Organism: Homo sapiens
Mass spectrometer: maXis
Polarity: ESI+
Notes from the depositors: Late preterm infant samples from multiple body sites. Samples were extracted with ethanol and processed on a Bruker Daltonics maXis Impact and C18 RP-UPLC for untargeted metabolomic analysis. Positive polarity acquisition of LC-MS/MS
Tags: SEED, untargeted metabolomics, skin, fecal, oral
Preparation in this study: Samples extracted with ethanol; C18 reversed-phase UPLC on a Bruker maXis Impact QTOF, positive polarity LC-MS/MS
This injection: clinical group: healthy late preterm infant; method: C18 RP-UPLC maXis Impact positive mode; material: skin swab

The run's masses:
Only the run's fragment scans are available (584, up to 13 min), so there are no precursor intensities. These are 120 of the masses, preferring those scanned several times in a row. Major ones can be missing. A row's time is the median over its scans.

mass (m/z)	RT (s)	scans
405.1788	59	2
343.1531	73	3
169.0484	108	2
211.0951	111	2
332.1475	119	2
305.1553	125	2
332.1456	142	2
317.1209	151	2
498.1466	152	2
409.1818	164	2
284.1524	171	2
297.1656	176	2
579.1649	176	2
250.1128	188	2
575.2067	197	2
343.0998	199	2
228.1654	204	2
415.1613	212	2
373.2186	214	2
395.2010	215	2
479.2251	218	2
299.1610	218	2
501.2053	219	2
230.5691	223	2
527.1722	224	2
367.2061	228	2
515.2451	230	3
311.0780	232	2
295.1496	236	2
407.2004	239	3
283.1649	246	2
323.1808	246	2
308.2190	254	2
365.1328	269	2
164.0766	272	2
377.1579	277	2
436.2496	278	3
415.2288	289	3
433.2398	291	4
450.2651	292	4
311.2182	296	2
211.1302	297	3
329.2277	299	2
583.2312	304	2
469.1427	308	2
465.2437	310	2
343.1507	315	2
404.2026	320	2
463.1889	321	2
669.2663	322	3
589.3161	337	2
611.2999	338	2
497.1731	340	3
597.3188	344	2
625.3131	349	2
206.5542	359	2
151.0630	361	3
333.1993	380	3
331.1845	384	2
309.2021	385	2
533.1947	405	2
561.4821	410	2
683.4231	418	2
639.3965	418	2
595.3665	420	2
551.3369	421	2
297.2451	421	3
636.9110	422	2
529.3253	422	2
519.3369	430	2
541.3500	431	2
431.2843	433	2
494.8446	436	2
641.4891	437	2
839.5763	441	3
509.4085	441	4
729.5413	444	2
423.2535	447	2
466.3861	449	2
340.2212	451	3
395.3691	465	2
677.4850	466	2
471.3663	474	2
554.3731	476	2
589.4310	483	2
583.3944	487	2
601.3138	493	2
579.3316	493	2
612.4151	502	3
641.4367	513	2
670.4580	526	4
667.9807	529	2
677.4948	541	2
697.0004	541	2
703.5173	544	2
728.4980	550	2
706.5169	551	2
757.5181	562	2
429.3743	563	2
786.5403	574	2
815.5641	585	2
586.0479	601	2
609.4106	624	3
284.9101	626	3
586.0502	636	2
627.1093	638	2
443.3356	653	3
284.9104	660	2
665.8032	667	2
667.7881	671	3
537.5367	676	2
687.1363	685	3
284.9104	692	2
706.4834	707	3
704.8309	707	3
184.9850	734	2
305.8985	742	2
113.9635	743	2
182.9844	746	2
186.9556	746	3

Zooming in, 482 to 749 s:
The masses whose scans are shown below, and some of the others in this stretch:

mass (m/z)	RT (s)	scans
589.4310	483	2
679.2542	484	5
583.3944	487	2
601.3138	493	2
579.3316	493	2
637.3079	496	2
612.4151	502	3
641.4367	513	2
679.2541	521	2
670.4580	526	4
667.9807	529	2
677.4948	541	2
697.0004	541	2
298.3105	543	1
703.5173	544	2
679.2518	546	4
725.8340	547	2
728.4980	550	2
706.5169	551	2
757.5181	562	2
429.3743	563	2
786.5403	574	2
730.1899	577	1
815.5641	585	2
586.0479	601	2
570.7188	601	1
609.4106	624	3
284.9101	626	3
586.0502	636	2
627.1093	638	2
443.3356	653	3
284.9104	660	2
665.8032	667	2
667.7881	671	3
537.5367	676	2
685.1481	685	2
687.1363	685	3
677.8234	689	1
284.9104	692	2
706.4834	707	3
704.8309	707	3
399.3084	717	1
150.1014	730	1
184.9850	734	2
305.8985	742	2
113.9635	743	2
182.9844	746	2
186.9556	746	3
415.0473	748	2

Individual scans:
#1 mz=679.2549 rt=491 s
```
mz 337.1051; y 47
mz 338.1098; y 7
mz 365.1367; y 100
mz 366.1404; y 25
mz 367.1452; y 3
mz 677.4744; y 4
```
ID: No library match. Candidate ion formulas, none certain: C40H39O10+ 0.13.

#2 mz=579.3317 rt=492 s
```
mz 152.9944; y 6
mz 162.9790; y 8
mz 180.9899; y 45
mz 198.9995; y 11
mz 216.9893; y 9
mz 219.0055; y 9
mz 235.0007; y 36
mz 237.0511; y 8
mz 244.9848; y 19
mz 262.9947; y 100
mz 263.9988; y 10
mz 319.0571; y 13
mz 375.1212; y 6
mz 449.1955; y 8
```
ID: Likely formula C28H51O10P ([M+H]+, ion C28H52O10P+). This scan alone may not settle the call.
Chance of each structure for C28H51O10P [M+H]+:
  CCCCOC(=O)CC(C(=O)OCCCC)P(=O)(OCCCC)C(CC(=O)OCCCC)C(=O)OCCCC (in silico), p=13%
  not listed, p=87%
Assigned peaks:
  152.9944: C3H6O5P+
  162.9790: C4H4O5P+
  180.9899: C4H6O6P+
  198.9995: C4H8O7P+
  216.9893: C7H6O6P+
  237.0511: C8H14O6P+
  244.9848: C8H6O7P+
  262.9947: C8H8O8P+
  449.1955: C20H34O9P+

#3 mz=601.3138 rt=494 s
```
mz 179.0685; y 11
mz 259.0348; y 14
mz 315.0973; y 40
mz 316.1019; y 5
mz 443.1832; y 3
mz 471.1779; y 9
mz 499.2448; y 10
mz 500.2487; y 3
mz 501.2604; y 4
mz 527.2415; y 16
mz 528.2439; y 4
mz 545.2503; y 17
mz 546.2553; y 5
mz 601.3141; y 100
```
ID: Appears at about the same time as scan 2, and the two masses fit one molecule, C28H51O10P, as [M+H]+ there and [M+Na]+ here. The ion is then C28H51NaO10P+.
Assigned peaks:
  443.1832: C19H33NaO8P+
  471.1779: C20H33NaO9P+
  527.2415: C24H41NaO9P+
  545.2503: C24H43NaO10P+
  601.3141: precursor

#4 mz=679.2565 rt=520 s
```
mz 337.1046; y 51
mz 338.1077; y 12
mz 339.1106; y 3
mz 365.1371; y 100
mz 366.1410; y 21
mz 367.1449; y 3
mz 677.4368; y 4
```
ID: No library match. Candidate ion formulas, none certain: C33H43O15+ 0.25.

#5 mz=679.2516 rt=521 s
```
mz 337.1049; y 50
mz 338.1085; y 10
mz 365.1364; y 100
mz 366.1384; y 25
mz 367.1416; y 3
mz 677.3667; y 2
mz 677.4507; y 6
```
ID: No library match. Candidate ion formulas, none certain: C40H39O10+ 0.16.

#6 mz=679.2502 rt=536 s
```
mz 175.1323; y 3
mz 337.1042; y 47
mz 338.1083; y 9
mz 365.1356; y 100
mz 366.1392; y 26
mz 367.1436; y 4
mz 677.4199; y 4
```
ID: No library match. Candidate ion formulas, none certain: C40H39O10+ 0.11.

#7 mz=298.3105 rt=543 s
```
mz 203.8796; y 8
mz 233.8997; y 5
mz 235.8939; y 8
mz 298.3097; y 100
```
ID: Tentative composition C19H40NO+.

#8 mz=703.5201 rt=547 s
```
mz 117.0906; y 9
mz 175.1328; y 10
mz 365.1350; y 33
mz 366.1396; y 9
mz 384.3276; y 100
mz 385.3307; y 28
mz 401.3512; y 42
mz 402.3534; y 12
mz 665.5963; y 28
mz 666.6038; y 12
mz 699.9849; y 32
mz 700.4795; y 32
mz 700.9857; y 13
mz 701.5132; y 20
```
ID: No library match. Formula: undetermined.

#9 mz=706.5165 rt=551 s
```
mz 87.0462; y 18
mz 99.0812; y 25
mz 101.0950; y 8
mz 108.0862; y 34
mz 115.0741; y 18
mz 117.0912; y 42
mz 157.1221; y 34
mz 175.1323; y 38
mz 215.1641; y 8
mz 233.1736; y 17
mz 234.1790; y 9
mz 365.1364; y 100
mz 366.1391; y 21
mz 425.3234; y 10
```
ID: Tentative composition C41H73NO6P+. This ion alone may not settle the call.

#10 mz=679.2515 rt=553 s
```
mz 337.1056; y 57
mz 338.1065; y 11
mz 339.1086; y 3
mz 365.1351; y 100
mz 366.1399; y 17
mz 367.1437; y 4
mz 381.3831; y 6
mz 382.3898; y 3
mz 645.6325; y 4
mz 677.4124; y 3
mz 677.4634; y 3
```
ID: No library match. Candidate ion formulas, none certain: C40H39O10+ 0.26; C29H43O18+ 0.08.

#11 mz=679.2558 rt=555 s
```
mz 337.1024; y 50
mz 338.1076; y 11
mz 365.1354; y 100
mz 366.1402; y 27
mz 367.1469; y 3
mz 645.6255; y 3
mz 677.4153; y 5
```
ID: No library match. Candidate ion formulas, none certain: C33H43O15+ 0.15.

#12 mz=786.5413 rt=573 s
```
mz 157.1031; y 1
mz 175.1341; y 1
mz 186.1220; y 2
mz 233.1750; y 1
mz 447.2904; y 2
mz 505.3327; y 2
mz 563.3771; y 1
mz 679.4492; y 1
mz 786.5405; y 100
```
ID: Probably PC O-36:6, C44H78NO7P, as [M+Na]+. This ion alone may not settle the call.
Assigned peaks:
  157.1031: C12H13+
  175.1341: C9H19O3+
  233.1750: C12H25O4+
  786.5405: precursor

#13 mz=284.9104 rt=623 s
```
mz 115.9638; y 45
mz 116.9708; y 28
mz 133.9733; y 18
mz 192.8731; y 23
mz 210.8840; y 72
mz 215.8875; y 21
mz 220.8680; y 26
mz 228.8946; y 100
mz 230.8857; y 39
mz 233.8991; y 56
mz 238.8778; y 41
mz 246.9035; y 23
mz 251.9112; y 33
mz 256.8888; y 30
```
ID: Likely inorganic or metal-containing ion.

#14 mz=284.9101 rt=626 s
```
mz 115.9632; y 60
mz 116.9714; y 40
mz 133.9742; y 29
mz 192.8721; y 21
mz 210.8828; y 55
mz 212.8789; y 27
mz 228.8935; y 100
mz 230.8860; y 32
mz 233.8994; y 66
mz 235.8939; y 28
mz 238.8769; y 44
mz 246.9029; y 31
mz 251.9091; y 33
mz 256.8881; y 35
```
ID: Likely inorganic or metal-containing ion.

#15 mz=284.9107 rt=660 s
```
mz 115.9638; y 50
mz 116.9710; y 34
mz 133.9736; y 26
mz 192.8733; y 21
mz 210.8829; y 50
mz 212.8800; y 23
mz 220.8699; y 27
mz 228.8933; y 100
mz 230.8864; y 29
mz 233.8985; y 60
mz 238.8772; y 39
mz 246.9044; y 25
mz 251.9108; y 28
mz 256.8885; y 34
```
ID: Likely inorganic or metal-containing ion.

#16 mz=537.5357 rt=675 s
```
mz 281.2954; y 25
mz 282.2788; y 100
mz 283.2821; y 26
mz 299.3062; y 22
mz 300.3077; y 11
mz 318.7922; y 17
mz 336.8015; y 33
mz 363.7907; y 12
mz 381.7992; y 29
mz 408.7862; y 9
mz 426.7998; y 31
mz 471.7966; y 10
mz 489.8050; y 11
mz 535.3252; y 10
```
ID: Tentatively N-[2-(hexadecanoylamino)ethyl]hexadecanamide, CCCCCCCCCCCCCCCC(=O)NCCNC(=O)CCCCCCCCCCCCCCC or a related isomer (C34H68N2O2, [M+H]+). Much of the strong signal is not assigned to this ion.

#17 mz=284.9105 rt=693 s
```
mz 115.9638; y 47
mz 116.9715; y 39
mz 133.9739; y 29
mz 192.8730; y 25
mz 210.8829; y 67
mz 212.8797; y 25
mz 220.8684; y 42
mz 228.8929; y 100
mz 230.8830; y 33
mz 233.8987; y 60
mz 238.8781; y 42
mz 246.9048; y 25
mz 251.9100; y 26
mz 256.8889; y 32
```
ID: Likely inorganic or metal-containing ion.

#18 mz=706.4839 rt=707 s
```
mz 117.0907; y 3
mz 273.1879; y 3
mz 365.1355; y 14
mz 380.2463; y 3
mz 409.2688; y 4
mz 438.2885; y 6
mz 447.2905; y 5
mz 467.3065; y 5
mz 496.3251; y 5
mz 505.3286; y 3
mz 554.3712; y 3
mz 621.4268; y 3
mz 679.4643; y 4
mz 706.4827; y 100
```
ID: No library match. Candidate ion formulas, none certain: C40H69NO7P+ 0.18.

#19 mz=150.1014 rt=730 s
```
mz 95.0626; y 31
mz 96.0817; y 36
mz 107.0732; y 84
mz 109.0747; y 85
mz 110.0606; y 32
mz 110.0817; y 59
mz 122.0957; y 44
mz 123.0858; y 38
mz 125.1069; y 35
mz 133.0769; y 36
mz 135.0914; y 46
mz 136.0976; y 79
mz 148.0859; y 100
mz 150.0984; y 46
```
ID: Tentative composition C8H12N3+.

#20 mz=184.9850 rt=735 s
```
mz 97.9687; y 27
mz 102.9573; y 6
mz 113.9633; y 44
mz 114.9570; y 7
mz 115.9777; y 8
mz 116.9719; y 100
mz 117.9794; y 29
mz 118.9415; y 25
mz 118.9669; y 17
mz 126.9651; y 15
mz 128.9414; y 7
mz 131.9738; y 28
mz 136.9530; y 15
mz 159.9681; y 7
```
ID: Likely inorganic or metal-containing ion. This scan alone may not settle the call.

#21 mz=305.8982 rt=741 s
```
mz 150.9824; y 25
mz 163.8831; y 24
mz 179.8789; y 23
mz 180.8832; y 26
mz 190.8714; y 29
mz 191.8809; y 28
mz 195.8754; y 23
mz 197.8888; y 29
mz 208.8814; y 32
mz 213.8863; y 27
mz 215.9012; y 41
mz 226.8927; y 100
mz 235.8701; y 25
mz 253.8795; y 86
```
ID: Likely inorganic or metal-containing ion.

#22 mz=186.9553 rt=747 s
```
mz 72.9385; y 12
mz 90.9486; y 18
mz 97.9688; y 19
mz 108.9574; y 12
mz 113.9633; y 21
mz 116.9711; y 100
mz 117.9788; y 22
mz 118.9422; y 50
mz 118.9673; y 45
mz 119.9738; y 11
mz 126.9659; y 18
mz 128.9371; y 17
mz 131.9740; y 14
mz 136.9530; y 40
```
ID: Likely inorganic or metal-containing ion.

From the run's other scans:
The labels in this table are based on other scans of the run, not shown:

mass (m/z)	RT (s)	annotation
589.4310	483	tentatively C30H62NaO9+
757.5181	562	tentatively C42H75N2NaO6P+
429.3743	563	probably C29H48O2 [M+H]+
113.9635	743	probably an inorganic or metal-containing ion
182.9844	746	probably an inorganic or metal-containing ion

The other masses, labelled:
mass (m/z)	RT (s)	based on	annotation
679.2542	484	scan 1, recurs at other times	no label (perhaps background, or a peak's tail)
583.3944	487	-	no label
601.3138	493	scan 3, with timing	probably [M+Na]+ of the molecule that gives 579.3316 (C28H51O10P)
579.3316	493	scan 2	probably C28H51O10P [M+H]+
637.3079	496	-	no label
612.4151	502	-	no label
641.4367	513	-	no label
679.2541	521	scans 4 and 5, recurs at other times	no label (perhaps background, or a peak's tail)
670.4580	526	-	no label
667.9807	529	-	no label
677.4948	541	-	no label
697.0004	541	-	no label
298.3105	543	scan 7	tentatively C19H40NO+
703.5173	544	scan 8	no label
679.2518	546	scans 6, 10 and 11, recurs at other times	no label (perhaps background, or a peak's tail)
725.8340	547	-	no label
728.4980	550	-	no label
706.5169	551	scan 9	tentatively C41H73NO6P+
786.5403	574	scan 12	likely PC O-36:6, C44H78NO7P [M+Na]+
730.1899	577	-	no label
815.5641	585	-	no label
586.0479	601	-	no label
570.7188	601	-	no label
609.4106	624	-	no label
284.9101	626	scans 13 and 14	probably an inorganic or metal-containing ion
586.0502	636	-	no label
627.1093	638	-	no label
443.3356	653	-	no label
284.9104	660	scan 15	probably an inorganic or metal-containing ion
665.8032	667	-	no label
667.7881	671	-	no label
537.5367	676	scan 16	tentatively N-[2-(hexadecanoylamino)ethyl]hexadecanamide or an isomer, C34H68N2O2 [M+H]+ (the spectrum may be mixed), usually a lab contaminant
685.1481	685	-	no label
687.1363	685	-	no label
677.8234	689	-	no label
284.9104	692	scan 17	probably an inorganic or metal-containing ion
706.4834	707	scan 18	no label
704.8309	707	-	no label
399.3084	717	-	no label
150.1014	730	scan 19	tentatively C8H12N3+
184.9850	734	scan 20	probably an inorganic or metal-containing ion
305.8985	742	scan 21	probably an inorganic or metal-containing ion
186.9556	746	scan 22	probably an inorganic or metal-containing ion
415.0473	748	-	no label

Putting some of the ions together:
- At 493 s, 2 masses probably come from one molecule, C28H51O10P: 579.3316 [M+H]+ and 601.3138 [M+Na]+.